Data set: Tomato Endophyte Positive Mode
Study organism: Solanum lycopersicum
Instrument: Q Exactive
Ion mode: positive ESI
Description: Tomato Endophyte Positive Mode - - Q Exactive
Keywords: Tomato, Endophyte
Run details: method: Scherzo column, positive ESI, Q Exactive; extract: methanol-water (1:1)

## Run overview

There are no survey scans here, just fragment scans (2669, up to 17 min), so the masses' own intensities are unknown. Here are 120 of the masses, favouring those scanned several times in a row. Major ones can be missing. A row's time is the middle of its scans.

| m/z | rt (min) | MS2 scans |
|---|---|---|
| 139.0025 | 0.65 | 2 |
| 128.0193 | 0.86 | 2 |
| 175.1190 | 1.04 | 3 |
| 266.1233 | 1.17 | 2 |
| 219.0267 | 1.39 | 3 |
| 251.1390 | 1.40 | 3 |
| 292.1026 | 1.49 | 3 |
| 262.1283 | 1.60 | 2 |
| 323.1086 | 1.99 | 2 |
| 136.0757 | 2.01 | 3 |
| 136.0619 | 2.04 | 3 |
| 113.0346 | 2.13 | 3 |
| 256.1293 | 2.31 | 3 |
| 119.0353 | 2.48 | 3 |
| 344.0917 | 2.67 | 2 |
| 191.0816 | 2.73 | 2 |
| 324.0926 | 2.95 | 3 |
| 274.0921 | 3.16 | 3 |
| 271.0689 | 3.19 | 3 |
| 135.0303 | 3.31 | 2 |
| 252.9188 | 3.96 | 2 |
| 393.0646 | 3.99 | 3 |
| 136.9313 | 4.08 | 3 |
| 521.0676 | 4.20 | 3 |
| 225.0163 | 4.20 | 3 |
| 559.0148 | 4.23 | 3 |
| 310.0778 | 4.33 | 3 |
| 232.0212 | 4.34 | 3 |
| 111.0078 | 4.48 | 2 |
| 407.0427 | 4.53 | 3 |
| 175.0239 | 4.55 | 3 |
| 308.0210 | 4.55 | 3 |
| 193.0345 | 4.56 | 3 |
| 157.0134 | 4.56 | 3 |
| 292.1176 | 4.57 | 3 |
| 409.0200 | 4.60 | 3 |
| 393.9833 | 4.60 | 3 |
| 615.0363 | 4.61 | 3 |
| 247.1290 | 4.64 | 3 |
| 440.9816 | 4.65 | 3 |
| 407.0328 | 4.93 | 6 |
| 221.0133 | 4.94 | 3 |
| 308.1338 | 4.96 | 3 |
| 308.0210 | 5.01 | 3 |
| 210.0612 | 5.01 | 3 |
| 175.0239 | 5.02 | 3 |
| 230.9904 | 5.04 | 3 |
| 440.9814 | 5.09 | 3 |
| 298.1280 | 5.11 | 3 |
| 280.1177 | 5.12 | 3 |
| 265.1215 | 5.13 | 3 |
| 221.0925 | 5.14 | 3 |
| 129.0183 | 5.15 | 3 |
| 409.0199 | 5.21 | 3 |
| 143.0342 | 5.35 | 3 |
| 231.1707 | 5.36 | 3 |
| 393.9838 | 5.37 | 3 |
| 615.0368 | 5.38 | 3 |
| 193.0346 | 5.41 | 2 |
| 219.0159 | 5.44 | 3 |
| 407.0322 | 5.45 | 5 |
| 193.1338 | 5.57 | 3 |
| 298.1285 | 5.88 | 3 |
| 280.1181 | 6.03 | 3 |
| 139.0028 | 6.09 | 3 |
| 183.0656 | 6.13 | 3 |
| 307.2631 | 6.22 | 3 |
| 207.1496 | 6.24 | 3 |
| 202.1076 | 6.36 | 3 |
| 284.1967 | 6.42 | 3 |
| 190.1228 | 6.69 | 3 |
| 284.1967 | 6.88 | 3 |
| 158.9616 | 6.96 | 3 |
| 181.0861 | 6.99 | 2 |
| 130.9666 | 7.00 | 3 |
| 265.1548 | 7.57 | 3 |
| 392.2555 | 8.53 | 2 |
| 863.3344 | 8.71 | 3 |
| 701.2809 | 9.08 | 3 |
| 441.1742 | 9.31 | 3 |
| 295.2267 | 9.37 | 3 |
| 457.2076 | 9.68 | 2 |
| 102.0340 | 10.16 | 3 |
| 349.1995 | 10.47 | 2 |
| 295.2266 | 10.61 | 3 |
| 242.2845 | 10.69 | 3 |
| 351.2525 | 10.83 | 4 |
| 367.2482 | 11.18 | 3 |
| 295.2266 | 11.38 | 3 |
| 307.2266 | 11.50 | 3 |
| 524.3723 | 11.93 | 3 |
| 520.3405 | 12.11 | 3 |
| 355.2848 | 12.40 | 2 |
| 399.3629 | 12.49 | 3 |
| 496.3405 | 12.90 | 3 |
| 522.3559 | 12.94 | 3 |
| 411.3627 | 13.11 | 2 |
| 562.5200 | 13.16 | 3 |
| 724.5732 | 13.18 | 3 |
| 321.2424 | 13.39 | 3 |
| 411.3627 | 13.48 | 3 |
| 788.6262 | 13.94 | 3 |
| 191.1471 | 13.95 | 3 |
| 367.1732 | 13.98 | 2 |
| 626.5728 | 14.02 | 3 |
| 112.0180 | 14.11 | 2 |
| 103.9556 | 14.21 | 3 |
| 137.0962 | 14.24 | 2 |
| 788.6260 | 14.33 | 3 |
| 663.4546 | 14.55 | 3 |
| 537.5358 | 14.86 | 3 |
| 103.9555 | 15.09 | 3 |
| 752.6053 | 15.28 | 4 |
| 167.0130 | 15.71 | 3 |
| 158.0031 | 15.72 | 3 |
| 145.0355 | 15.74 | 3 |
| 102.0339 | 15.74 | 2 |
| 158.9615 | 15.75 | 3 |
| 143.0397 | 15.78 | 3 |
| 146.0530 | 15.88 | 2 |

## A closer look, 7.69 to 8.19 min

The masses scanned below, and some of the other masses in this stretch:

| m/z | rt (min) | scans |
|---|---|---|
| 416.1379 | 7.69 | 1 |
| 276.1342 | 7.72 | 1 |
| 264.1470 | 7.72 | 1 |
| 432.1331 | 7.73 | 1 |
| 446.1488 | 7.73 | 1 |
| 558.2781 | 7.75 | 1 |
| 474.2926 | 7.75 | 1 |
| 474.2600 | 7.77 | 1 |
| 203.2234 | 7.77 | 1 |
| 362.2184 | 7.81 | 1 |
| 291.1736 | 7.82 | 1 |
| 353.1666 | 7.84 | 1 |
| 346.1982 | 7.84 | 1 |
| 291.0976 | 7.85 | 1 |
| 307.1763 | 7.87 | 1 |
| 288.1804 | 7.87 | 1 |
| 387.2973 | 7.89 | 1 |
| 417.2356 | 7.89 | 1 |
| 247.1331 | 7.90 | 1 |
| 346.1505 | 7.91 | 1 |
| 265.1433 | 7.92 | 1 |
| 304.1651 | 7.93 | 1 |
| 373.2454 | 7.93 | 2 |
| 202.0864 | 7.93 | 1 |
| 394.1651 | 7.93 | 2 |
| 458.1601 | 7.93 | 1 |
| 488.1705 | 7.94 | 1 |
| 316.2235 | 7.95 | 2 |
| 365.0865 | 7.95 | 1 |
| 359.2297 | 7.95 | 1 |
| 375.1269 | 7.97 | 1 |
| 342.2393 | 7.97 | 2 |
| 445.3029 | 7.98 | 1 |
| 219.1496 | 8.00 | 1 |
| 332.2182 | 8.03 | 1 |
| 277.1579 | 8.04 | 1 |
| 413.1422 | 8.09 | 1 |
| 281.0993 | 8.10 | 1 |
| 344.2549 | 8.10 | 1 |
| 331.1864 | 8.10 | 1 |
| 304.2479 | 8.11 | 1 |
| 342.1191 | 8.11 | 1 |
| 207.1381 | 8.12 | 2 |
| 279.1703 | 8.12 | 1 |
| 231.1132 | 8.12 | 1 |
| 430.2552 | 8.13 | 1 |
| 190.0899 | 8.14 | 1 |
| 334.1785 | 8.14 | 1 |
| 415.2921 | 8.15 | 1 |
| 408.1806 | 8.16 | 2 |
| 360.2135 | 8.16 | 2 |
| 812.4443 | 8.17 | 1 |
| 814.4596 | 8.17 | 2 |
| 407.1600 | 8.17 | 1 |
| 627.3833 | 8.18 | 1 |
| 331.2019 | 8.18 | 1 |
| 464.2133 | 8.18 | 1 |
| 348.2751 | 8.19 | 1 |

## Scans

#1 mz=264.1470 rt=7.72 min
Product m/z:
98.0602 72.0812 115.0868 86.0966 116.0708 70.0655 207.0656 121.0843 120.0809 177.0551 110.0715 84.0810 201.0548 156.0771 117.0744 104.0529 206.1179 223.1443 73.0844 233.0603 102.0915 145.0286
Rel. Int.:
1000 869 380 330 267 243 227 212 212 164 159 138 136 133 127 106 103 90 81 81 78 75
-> Fragments with one fitting formula: 156.0771 C6H10N3O2+, 120.0809 C8H10N+, 116.0708 C5H10NO2+, 115.0868 C5H11N2O+, 110.0715 C5H8N3+, 102.0915 C5H12NO+, 98.0602 C5H8NO+, 86.0966 C5H12N+, 84.0810 C5H10N+, 72.0812 C4H10N+, 70.0655 C4H8N+. Commonly read as 120.0809 (phenylalanine immonium), 110.0715 (histidine immonium), 86.0966 (leucine or isoleucine immonium), though other structures fit. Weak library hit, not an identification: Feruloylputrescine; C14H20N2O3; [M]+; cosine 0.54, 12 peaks.

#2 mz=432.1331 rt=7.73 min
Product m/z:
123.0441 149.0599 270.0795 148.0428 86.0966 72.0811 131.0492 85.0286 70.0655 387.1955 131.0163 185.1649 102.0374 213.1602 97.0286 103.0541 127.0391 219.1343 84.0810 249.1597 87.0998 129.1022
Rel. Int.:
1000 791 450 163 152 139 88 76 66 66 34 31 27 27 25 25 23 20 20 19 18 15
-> Ion formula probably C18H26NO9S+.
Assigned peaks:
  70.0655 C4H8N+
  72.0811 C4H10N+
  85.0286 C4H5O2+
  86.0966 C5H12N+
  123.0441 C7H7O2+
  131.0492 C9H7O+
  148.0428 C5H10NO2S+
  149.0599 C9H9O2+
  270.0795 C12H16NO4S+ (loss of C6H10O5)

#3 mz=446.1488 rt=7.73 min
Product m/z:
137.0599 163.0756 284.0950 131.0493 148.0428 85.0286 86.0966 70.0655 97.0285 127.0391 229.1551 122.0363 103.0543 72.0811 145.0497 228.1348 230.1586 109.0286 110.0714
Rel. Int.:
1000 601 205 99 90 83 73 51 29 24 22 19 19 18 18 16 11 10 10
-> Precursor loses C6H10O5 to 284.0950. Fragments with one fitting formula: 86.0966 C5H12N+, 85.0286 C4H5O2+, 70.0655 C4H8N+. Formula candidates: C19H28NO9S+ 0.39.

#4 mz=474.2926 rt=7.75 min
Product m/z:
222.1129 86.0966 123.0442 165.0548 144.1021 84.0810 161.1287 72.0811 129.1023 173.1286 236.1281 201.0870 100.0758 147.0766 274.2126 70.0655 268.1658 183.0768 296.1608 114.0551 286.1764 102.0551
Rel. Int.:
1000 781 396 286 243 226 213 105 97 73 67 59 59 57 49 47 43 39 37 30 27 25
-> C21H40N5O7+; most likely C21H39N5O7 as [M+H]+. No structure assigned.
Assigned peaks:
  70.0655 C4H8N+
  72.0811 C4H10N+
  84.0810 C5H10N+
  86.0966 C5H12N+
  100.0758 C5H10NO+
  123.0442 C7H7O2+
  129.1023 C6H13N2O+
  144.1021 C7H14NO2+
  147.0766 C5H11N2O3+
  161.1287 C7H17N2O2+
  165.0548 C9H9O3+
  173.1286 C8H17N2O2+
  201.0870 C8H13N2O4+
  222.1129 C12H16NO3+
  236.1281 C13H18NO3+
  268.1658 C13H22N3O3+
  274.2126 C13H28N3O3+

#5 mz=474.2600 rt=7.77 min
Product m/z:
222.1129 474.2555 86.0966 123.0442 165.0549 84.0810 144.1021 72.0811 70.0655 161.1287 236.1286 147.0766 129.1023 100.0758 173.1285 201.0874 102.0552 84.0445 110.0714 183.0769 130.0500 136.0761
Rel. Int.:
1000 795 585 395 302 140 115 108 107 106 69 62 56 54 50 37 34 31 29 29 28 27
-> Formula candidates: C25H36N3O6+ 0.84. The first would be C25H35N3O6 as [M+H]+. If C25H36N3O6+: assigned ions: 236.1286 C13H18NO3+, 222.1129 C12H16NO3+, 173.1285 C8H17N2O2+, 165.0549 C9H9O3+, 161.1287 C7H17N2O2+, 147.0766 C5H11N2O3+, 144.1021 C7H14NO2+, 129.1023 C6H13N2O+, 123.0442 C7H7O2+, 100.0758 C5H10NO+, 86.0966 C5H12N+, 84.0810 C5H10N+, 72.0811 C4H10N+, 70.0655 C4H8N+.

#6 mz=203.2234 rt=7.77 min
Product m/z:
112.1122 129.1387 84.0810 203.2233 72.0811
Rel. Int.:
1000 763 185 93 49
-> [M+H]+ of C10H26N4: Spermine, NCCCNCCCCNCCCN. Much of the strong signal is not assigned to this ion.

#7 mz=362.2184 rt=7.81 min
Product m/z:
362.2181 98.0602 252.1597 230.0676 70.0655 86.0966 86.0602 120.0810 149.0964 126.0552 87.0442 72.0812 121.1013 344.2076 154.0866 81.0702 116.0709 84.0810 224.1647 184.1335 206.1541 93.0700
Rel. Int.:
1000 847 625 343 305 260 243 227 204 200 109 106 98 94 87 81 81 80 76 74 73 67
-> Precursor loses H2O to 344.2076. Fragments with one fitting formula: 154.0866 C8H12NO2+, 149.0964 C10H13O+, 126.0552 C6H8NO2+, 121.1013 C9H13+, 120.0810 C8H10N+, 116.0709 C5H10NO2+, 98.0602 C5H8NO+, 93.0700 C7H9+, 87.0442 C4H7O2+, 86.0966 C5H12N+, 86.0602 C4H8NO+, 84.0810 C5H10N+, 81.0702 C6H9+, 72.0812 C4H10N+, 70.0655 C4H8N+. Commonly read as 120.0810 (phenylalanine immonium), 86.0966 (leucine or isoleucine immonium), 70.0655 (proline immonium), though other structures fit.

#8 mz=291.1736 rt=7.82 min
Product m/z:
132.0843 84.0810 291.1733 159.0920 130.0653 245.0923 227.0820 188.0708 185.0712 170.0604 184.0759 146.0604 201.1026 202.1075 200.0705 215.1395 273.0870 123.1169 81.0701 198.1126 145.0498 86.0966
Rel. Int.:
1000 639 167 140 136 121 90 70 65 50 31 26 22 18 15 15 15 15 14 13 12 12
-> C13H27N2O3S+; most likely C13H26N2O3S as [M+H]+. No structure assigned. Likely class: Carboxylic acids and derivatives. This scan alone may not settle the call.
Assigned peaks:
  84.0810 C5H10N+
  130.0653 C9H8N+
  132.0843 C6H14NS+ (loss of C7H13NO3)
  159.0920 C10H11N2+
  291.1733 C13H27N2O3S+ precursor

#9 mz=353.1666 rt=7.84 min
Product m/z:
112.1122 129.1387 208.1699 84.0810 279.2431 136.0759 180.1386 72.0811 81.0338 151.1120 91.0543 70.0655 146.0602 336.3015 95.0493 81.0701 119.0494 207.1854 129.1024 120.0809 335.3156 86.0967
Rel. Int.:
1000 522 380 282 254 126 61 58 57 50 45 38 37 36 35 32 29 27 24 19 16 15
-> Fragments with one fitting formula: 151.1120 C10H15O+, 136.0759 C8H10NO+, 129.1387 C7H17N2+, 112.1122 C7H14N+, 84.0810 C5H10N+, 81.0338 C5H5O+, 72.0811 C4H10N+. Commonly read as 84.0810 (lysine or pipecolate immonium), though other structures fit.

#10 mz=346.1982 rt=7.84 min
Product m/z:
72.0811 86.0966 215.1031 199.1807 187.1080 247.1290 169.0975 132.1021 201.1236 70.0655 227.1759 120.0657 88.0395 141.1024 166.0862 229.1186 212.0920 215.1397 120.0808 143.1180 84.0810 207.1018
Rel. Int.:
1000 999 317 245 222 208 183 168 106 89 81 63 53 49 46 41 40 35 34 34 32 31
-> [M+H]+ of C15H27N3O6; a weak lead is Val-Asp-Ile, CCC(C)C(NC(=O)C(CC(=O)O)NC(=O)C(N)C(C)C)C(=O)O or something close to it. Likely class: Polypeptides.
Assigned peaks:
  70.0655 C4H8N+
  72.0811 C4H10N+
  86.0966 C5H12N+
  88.0395 C3H6NO2+
  120.0657 C4H10NO3+
  132.1021 C6H14NO2+
  141.1024 C7H13N2O+
  166.0862 C9H12NO2+ (loss of C6H16N2O4)
  169.0975 C8H13N2O2+ (loss of C7H15NO4)
  187.1080 C8H15N2O3+ (loss of C7H13NO3)
  199.1807 C11H23N2O+ (loss of C4H5NO5)
  201.1236 C9H17N2O3+ (loss of C6H11NO3)
  215.1031 C9H15N2O4+ (loss of C6H13NO2)
  227.1759 C12H23N2O2+ (loss of C3H5NO4)
  229.1186 C10H17N2O4+ (loss of C5H11NO2)
  247.1290 C10H19N2O5+ (loss of C5H9NO)
Ranked candidates for C15H27N3O6 [M+H]+:
  Val-Asp-Ile, CCC(C)C(NC(=O)C(CC(=O)O)NC(=O)C(N)C(C)C)C(=O)O: 15%
  Val-Asp-Leu, CC(C)CC(NC(=O)C(CC(=O)O)NC(=O)C(N)C(C)C)C(=O)O: 6%
  something else: 79%

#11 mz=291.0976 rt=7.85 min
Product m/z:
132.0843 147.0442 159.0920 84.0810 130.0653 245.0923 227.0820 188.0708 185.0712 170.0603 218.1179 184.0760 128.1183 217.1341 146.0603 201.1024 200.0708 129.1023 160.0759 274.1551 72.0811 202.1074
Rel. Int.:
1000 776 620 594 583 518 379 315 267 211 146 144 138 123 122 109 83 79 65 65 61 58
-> Composition C14H15N2O5+; not identified further. Likely class: Carboxylic acids and derivatives.
Assigned peaks:
  72.0811 C4H10N+
  84.0810 C5H10N+
  130.0653 C9H8N+ (loss of C5H7NO5)
  146.0603 C9H8NO+ (loss of C5H7NO4)
  147.0442 C9H7O2+ (loss of C5H8N2O3)
  159.0920 C10H11N2+ (loss of C4H4O5)
  160.0759 C10H10NO+ (loss of C4H5NO4)
  170.0603 C11H8NO+ (loss of C3H7NO4)
  184.0760 C12H10NO+ (loss of C2H5NO4)
  185.0712 C11H9N2O+ (loss of C3H6O4)
  188.0708 C11H10NO2+ (loss of C3H5NO3)
  200.0708 C12H10NO2+ (loss of C2H5NO3)
  201.1024 C12H13N2O+ (loss of C2H2O4)
  227.0820 C13H11N2O2+ (loss of CH2O2 + H2O)
  245.0923 C13H13N2O3+ (loss of CH2O2)

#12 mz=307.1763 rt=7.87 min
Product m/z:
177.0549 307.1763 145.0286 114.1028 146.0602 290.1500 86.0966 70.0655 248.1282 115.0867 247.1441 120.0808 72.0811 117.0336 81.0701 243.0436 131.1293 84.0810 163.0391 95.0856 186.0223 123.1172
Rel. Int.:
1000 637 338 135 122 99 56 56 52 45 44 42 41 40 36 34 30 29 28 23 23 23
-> [M+H]+ of C15H22N4O3, probably Feruloyl agmatine, COc1cc(C=CC(=O)NCCCCNC(=N)N)ccc1O. Likely class: Cinnamic acids and derivatives.
Assigned peaks:
  70.0655 C4H8N+
  72.0811 C4H10N+
  86.0966 C5H12N+
  114.1028 C5H12N3+ (loss of C10H11NO3)
  115.0867 C5H11N2O+ (loss of C10H12N2O2)
  117.0336 C8H5O+ (loss of C7H18N4O2)
  120.0808 C8H10N+ (loss of C7H13N3O3)
  145.0286 C9H5O2+ (loss of C6H18N4O)
  146.0602 C9H8NO+ (loss of C6H15N3O2)
  177.0549 C10H9O3+ feruloyl acylium
  247.1441 C14H19N2O2+ (loss of CH4N2O)
  248.1282 C14H18NO3+ (loss of CH5N3)
  290.1500 C15H20N3O3+ (loss of NH3)
  307.1763 C15H23N4O3+ precursor
Ranked candidates for C15H22N4O3 [M+H]+:
  Feruloyl agmatine, COc1cc(C=CC(=O)NCCCCNC(=N)N)ccc1O: 76%
  something else: 24%

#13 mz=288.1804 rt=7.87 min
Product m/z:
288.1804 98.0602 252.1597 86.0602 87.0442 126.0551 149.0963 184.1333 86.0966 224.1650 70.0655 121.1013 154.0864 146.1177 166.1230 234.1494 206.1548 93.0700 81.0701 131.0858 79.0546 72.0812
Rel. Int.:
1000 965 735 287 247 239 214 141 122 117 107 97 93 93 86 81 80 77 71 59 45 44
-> C14H26NO5+; most likely C14H25NO5 as [M+H]+. No structure assigned.
Assigned peaks:
  70.0655 C4H8N+
  72.0812 C4H10N+
  79.0546 C6H7+
  81.0701 C6H9+
  86.0602 C4H8NO+
  86.0966 C5H12N+
  87.0442 C4H7O2+
  93.0700 C7H9+ (loss of C7H17NO5)
  98.0602 C5H8NO+ (loss of C9H18O4)
  121.1013 C9H13+ (loss of C5H13NO5)
  126.0551 C6H8NO2+ (loss of C8H18O3)
  131.0858 C10H11+
  146.1177 C7H16NO2+ (loss of C7H10O3)
  149.0963 C10H13O+
  154.0864 C8H12NO2+ (loss of C6H14O3)
  166.1230 C10H16NO+ (loss of C4H10O4)
  184.1333 C10H18NO2+ (loss of C4H8O3)
  206.1548 C13H20NO+
  224.1650 C13H22NO2+ (loss of CH2O2 + H2O)
  234.1494 C14H20NO2+ (loss of 3 H2O)
  252.1597 C14H22NO3+ (loss of 2 H2O)
  288.1804 C14H26NO5+ precursor

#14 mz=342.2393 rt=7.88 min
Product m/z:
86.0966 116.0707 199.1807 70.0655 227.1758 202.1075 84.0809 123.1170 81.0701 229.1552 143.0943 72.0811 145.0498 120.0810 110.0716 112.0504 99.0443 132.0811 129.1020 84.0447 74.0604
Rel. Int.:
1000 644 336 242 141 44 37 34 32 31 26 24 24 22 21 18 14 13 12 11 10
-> [M+H]+ of C17H31N3O4; a weak lead is Ile-Ile-Pro, CCC(C)C(N)C(=O)NC(C(=O)N1CCCC1C(=O)O)C(C)CC or something close to it. Likely class: Carboxylic acids and derivatives.
Assigned peaks:
  70.0655 C4H8N+
  86.0966 C5H12N+
  116.0707 C5H10NO2+
  199.1807 C11H23N2O+ (loss of C6H9NO3)
  202.1075 C9H16NO4+ (loss of C8H16N2)
  227.1758 C12H23N2O2+ (loss of C5H9NO2)
Ranked candidates for C17H31N3O4 [M+H]+:
  Ile-Ile-Pro, CCC(C)C(N)C(=O)NC(C(=O)N1CCCC1C(=O)O)C(C)CC: 25%
  Ile-Leu-Pro, CCC(C)C(N)C(=O)NC(CC(C)C)C(=O)N1CCCC1C(=O)O: 8%
  Leu-Ile-Pro, CCC(C)C(NC(=O)C(N)CC(C)C)C(=O)N1CCCC1C(=O)O: 5%
  Leu-Leu-Pro, CC(C)CC(N)C(=O)NC(CC(C)C)C(=O)N1CCCC1C(=O)O: 5%
  something else: 57%

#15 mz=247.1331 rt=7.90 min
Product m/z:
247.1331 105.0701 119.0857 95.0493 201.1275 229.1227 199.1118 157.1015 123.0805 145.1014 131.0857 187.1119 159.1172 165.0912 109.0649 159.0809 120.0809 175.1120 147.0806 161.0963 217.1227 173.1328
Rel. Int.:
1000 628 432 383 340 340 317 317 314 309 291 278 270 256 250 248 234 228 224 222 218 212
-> Precursor loses H2O to 229.1227, CH2O to 217.1227, CH2O2 to 201.1275, C2H4O2 to 187.1119. Fragments with one fitting formula: 173.1328 C13H17+, 159.1172 C12H15+, 157.1015 C12H13+, 145.1014 C11H13+, 131.0857 C10H11+, 123.0805 C8H11O+, 119.0857 C9H11+, 109.0649 C7H9O+, 105.0701 C8H9+, 95.0493 C6H7O+.

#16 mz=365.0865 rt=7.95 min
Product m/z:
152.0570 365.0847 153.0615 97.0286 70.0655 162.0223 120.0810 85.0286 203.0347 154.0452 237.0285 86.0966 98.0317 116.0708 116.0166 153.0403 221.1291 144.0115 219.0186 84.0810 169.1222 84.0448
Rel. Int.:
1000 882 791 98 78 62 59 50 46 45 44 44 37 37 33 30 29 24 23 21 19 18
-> Ion formula probably C15H18NaO9+. This ion alone may not settle the call.

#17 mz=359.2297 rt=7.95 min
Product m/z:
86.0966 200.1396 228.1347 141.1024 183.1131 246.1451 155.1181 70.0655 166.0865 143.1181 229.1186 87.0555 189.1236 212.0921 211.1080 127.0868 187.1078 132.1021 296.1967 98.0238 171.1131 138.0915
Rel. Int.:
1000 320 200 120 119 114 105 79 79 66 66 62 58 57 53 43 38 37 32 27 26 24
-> [M+H]+ of C16H30N4O5; a weak lead is Leu-Asn-Ile, CCC(C)C(NC(=O)C(CC(N)=O)NC(=O)C(N)CC(C)C)C(=O)O or something close to it.
Assigned peaks:
  70.0655 C4H8N+
  86.0966 C5H12N+
  87.0555 C3H7N2O+
  127.0868 C6H11N2O+
  141.1024 C7H13N2O+
  143.1181 C7H15N2O+
  155.1181 C8H15N2O+
  166.0865 C9H12NO2+ (loss of C7H19N3O3)
  183.1131 C9H15N2O2+ (loss of C7H16N2O3)
  189.1236 C8H17N2O3+ (loss of C8H14N2O2)
  200.1396 C9H18N3O2+ (loss of C7H13NO3)
  211.1080 C10H15N2O3+ (loss of C6H16N2O2)
  212.0921 C10H14NO4+ (loss of C6H17N3O)
  228.1347 C10H18N3O3+ (loss of C6H13NO2)
  229.1186 C10H17N2O4+ (loss of C6H14N2O)
  246.1451 C10H20N3O4+ (loss of C6H11NO)
Ranked candidates for C16H30N4O5 [M+H]+:
  Leu-Asn-Ile, CCC(C)C(NC(=O)C(CC(N)=O)NC(=O)C(N)CC(C)C)C(=O)O: 17%
  Ile-Asn-Ile, CCC(C)C(N)C(=O)NC(CC(N)=O)C(=O)NC(C(=O)O)C(C)CC: 12%
  Ile-Asn-Leu, CCC(C)C(N)C(=O)NC(CC(N)=O)C(=O)NC(CC(C)C)C(=O)O: 7%
  Leu-Asn-Leu, CC(C)CC(N)C(=O)NC(CC(N)=O)C(=O)NC(CC(C)C)C(=O)O: 6%
  something else: 58%

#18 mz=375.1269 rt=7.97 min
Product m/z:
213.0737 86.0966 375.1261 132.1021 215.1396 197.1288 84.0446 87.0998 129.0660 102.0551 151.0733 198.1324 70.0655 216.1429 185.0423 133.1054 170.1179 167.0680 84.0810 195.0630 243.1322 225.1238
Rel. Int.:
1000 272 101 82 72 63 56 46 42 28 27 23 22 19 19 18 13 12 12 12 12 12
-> Precursor loses C6H10O5 to 213.0737. Fragments with one fitting formula: 132.1021 C6H14NO2+, 86.0966 C5H12N+, 84.0446 C4H6NO+. Commonly read as 86.0966 (leucine or isoleucine immonium), though other structures fit.

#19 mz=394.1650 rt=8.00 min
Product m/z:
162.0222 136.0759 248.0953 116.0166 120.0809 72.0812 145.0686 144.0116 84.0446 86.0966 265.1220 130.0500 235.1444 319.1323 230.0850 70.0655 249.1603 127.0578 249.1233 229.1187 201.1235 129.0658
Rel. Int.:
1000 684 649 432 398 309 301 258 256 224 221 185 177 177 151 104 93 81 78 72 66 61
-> [M+H]+ of C15H27N3O7S; a weak lead is NC(CCC(=O)NC(CSCCCCCO)C(=O)NCC(=O)O)C(=O)O or something close to it. Likely class: Carboxylic acids and derivatives.
Assigned peaks:
  70.0655 C4H8N+
  72.0812 C4H10N+
  84.0446 C4H6NO+
  86.0966 C5H12N+
  116.0166 C4H6NOS+
  120.0809 C8H10N+
  127.0578 C7H11S+
  129.0658 C5H9N2O2+
  130.0500 C5H8NO3+
  136.0759 C8H10NO+
  144.0116 C5H6NO2S+
  145.0686 C7H13OS+
  162.0222 C5H8NO3S+
  201.1235 C9H17N2O3+ (loss of C6H11NO4S)
  229.1187 C10H17N2O4+ (loss of C5H11NO3S)
  230.0850 C10H16NO3S+ (loss of C5H12N2O4)
  235.1444 C13H19N2O2+
  248.0953 C10H18NO4S+ (loss of C5H10N2O3)
  249.1233 C13H17N2O3+
  249.1603 C14H21N2O2+
  265.1220 C10H21N2O4S+ (loss of C5H7NO3)
  319.1323 C13H23N2O5S+ (loss of C2H5NO2)
Ranked candidates for C15H27N3O7S [M+H]+:
  NC(CCC(=O)NC(CSCCCCCO)C(=O)NCC(=O)O)C(=O)O: 16%
  CC(C)(CCO)SCC(NC(=O)CCC(N)C(=O)O)C(=O)NCC(=O)O: 8%
  CCCC(O)CSCC(NC(=O)CCC(N)C(=O)O)C(=O)NCC(=O)O: 4%
  something else: 72%

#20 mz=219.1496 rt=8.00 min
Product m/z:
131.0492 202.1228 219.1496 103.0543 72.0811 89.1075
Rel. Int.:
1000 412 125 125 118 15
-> Tentatively Cinnamoyl putrescin, NCCCCNC(=O)C=Cc1ccccc1 (C13H18N2O, [M+H]+). Likely class: Cinnamic acids and derivatives.
Assigned peaks:
  72.0811 C4H10N+ (loss of C9H9NO)
  103.0543 C8H7+ (loss of C5H12N2O)
  131.0492 C9H7O+ (loss of C4H12N2)
  202.1228 C13H16NO+ (loss of NH3)
  219.1496 C13H19N2O+ precursor
Ranked candidates for C13H18N2O [M+H]+:
  Cinnamoyl putrescin, NCCCCNC(=O)C=Cc1ccccc1: 67%
  something else: 33%

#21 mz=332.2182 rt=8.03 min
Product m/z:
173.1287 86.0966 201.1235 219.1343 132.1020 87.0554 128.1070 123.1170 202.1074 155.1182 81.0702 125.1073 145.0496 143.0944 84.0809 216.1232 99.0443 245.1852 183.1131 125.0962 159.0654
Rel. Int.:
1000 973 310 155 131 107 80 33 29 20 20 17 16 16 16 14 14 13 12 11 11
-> C15H30N3O5+; most likely C15H29N3O5 as [M+H]+. No structure assigned.
Assigned peaks:
  86.0966 C5H12N+
  87.0554 C3H7N2O+
  128.1070 C7H14NO+
  132.1020 C6H14NO2+
  173.1287 C8H17N2O2+ (loss of C7H13NO3)
  201.1235 C9H17N2O3+ (loss of C6H13NO2)
  219.1343 C9H19N2O4+ (loss of C6H11NO)
Ranked candidates for C15H29N3O5 [M+H]+:
  Ile-Ser-Ile, CCC(C)C(N)C(=O)NC(CO)C(=O)NC(C(=O)O)C(C)CC: 11%
  Leu-Ser-Leu, CC(C)CC(N)C(=O)NC(CO)C(=O)NC(CC(C)C)C(=O)O: 6%
  Ile-Ser-Leu, CCC(C)C(N)C(=O)NC(CO)C(=O)NC(CC(C)C)C(=O)O: 4%
  Leu-Ser-Ile, CCC(C)C(NC(=O)C(CO)NC(=O)C(N)CC(C)C)C(=O)O: 4%
  something else: 75%

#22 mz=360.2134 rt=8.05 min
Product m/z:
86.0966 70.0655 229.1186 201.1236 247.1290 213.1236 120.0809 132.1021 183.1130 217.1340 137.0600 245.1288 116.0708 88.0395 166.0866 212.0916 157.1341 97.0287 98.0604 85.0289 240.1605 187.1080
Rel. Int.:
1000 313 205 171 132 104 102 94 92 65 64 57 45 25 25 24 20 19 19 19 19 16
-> C16H30N3O6+; most likely C16H29N3O6 as [M+H]+. No structure assigned.
Assigned peaks:
  70.0655 C4H8N+
  86.0966 C5H12N+
  116.0708 C5H10NO2+
  120.0809 C8H10N+
  132.1021 C6H14NO2+
  137.0600 C8H9O2+
  183.1130 C9H15N2O2+ (loss of C7H15NO4)
  201.1236 C9H17N2O3+ (loss of C7H13NO3)
  213.1236 C10H17N2O3+ (loss of C6H13NO3)
  217.1340 C13H17N2O+
  229.1186 C10H17N2O4+ (loss of C6H13NO2)
  245.1288 C14H17N2O2+
  247.1290 C10H19N2O5+ (loss of C6H11NO)
Ranked candidates for C16H29N3O6 [M+H]+:
  Ile-Asp-Ile, CCC(C)C(N)C(=O)NC(CC(=O)O)C(=O)NC(C(=O)O)C(C)CC: 13%
  Leu-Asp-Ile, CCC(C)C(NC(=O)C(CC(=O)O)NC(=O)C(N)CC(C)C)C(=O)O: 8%
  Ile-Asp-Leu, CCC(C)C(N)C(=O)NC(CC(=O)O)C(=O)NC(CC(C)C)C(=O)O: 6%
  Leu-Asp-Leu, CC(C)CC(N)C(=O)NC(CC(=O)O)C(=O)NC(CC(C)C)C(=O)O: 6%
  something else: 67%

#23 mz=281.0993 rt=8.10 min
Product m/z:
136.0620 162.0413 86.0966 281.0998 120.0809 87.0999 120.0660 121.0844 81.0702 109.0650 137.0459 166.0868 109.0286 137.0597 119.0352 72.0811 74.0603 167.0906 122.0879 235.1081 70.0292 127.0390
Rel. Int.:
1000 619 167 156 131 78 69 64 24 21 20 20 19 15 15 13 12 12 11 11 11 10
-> Tentatively 3-hydroxy-2-(7H-purin-6-ylcarbamoylamino)butanoic acid, CC(O)C(NC(=O)Nc1ncnc2nc[nH]c12)C(=O)O (C10H12N6O4, [M+H]+). This scan alone may not settle the call.
Assigned peaks:
  120.0660 C4H10NO3+ (loss of C6H3N5O)
  136.0620 C5H6N5+ (loss of C5H7NO4)
  162.0413 C6H4N5O+ (loss of C4H9NO3)
  281.0998 C10H13N6O4+ precursor
Ranked candidates for C10H12N6O4 [M+H]+:
  3-hydroxy-2-(7H-purin-6-ylcarbamoylamino)butanoic acid, CC(O)C(NC(=O)Nc1ncnc2nc[nH]c12)C(=O)O: 57%
  something else: 43%

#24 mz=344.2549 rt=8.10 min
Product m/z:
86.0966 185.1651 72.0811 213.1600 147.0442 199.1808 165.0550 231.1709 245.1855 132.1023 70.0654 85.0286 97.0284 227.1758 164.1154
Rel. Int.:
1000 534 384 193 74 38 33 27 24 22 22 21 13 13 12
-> C17H34N3O4+; most likely C17H33N3O4 as [M+H]+. No structure assigned. Likely class: Polypeptides.
Assigned peaks:
  72.0811 C4H10N+
  86.0966 C5H12N+
  147.0442 C9H7O2+
  185.1651 C10H21N2O+ (loss of C7H13NO3)
  213.1600 C11H21N2O2+ (loss of C6H13NO2)
Ranked candidates for C17H33N3O4 [M+H]+:
  Val-Ile-Ile, CCC(C)C(NC(=O)C(NC(=O)C(N)C(C)C)C(C)CC)C(=O)O: 6%
  Val-Ile-Leu, CCC(C)C(NC(=O)C(N)C(C)C)C(=O)NC(CC(C)C)C(=O)O: 4%
  Val-Leu-Ile, CCC(C)C(NC(=O)C(CC(C)C)NC(=O)C(N)C(C)C)C(=O)O: 3%
  something else: 87%

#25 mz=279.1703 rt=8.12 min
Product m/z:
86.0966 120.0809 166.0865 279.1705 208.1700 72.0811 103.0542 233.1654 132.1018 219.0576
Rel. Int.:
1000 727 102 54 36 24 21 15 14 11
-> [M+H]+ of C15H22N2O3; a weak lead is H-Leu-Phe-OH, CC(C)CC(N)C(=O)NC(Cc1ccccc1)C(=O)O or something close to it. Likely class: Carboxylic acids and derivatives.
Assigned peaks:
  86.0966 C5H12N+ (loss of C10H11NO3)
  120.0809 C8H10N+ (loss of C7H13NO3)
  166.0865 C9H12NO2+ (loss of C6H11NO)
  279.1705 C15H23N2O3+ precursor

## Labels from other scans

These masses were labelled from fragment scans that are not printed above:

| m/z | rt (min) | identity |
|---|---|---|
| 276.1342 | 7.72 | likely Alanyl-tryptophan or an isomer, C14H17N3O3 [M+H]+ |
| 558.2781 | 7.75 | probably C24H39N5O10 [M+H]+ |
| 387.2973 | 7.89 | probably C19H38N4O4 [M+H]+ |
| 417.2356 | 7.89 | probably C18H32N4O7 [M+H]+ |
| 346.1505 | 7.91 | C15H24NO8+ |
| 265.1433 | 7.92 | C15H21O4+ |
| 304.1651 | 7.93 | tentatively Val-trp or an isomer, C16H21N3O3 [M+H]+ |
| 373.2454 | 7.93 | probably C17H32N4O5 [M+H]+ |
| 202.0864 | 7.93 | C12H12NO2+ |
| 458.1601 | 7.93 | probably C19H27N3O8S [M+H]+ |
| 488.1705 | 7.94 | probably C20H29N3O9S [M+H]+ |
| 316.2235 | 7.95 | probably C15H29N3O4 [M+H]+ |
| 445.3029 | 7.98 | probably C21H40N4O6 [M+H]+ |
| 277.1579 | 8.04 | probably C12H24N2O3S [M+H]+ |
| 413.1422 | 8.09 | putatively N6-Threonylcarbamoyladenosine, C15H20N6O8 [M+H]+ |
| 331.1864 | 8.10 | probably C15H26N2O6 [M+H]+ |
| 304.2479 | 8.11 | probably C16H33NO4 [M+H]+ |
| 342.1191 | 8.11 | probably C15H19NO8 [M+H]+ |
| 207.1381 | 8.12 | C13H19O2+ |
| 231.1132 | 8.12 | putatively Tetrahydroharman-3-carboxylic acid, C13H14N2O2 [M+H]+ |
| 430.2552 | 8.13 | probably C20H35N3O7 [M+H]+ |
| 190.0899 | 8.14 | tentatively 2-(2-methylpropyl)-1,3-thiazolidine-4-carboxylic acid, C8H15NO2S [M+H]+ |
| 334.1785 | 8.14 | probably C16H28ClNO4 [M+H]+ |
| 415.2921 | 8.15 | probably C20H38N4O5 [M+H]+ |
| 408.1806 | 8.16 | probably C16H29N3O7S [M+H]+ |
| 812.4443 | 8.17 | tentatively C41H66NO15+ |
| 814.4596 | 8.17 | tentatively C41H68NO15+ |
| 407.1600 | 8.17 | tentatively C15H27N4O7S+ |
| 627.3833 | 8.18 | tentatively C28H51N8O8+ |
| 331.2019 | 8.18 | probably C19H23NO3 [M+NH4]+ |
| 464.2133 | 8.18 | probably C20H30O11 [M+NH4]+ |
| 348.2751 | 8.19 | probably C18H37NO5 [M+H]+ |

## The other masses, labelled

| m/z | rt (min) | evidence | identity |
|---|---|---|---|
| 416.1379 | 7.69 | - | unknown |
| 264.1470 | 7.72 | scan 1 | unknown |
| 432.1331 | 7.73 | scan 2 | tentatively C18H26NO9S+ |
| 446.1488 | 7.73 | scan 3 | unknown |
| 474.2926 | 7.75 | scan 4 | probably C21H39N5O7 [M+H]+ |
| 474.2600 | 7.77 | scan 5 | unknown |
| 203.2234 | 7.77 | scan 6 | likely Spermine, C10H26N4 [M+H]+ (the spectrum may be mixed) |
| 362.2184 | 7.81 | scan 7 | unknown |
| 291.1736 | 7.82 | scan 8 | probably C13H26N2O3S [M+H]+ |
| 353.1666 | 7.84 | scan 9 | unknown |
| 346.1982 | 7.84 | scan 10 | tentatively Val-Asp-Ile or an isomer, C15H27N3O6 [M+H]+ |
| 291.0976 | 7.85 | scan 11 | C14H15N2O5+ |
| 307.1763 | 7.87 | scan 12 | likely Feruloyl agmatine, C15H22N4O3 [M+H]+ |
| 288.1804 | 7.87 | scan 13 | probably C14H25NO5 [M+H]+ |
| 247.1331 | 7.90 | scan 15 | unknown |
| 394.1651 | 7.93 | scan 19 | tentatively NC(CCC(=O)NC(CSCCCCCO)C(=O)NCC(=O)O)C(=O)O or an isomer, C15H27N3O7S [M+H]+ |
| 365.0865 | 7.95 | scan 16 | tentatively C15H18NaO9+ |
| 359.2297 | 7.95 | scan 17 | tentatively Leu-Asn-Ile or an isomer, C16H30N4O5 [M+H]+ |
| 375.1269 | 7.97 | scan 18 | unknown |
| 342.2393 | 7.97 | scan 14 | tentatively Ile-Ile-Pro or an isomer, C17H31N3O4 [M+H]+ |
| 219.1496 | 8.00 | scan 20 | tentatively Cinnamoyl putrescin, C13H18N2O [M+H]+ |
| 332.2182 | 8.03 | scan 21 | probably C15H29N3O5 [M+H]+ |
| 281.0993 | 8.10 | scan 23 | tentatively 3-hydroxy-2-(7H-purin-6-ylcarbamoylamino)butanoic acid, C10H12N6O4 [M+H]+ |
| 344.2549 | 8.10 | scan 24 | probably C17H33N3O4 [M+H]+ |
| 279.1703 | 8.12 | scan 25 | tentatively H-Leu-Phe-OH or an isomer, C15H22N2O3 [M+H]+ |
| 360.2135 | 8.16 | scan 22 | probably C16H29N3O6 [M+H]+ |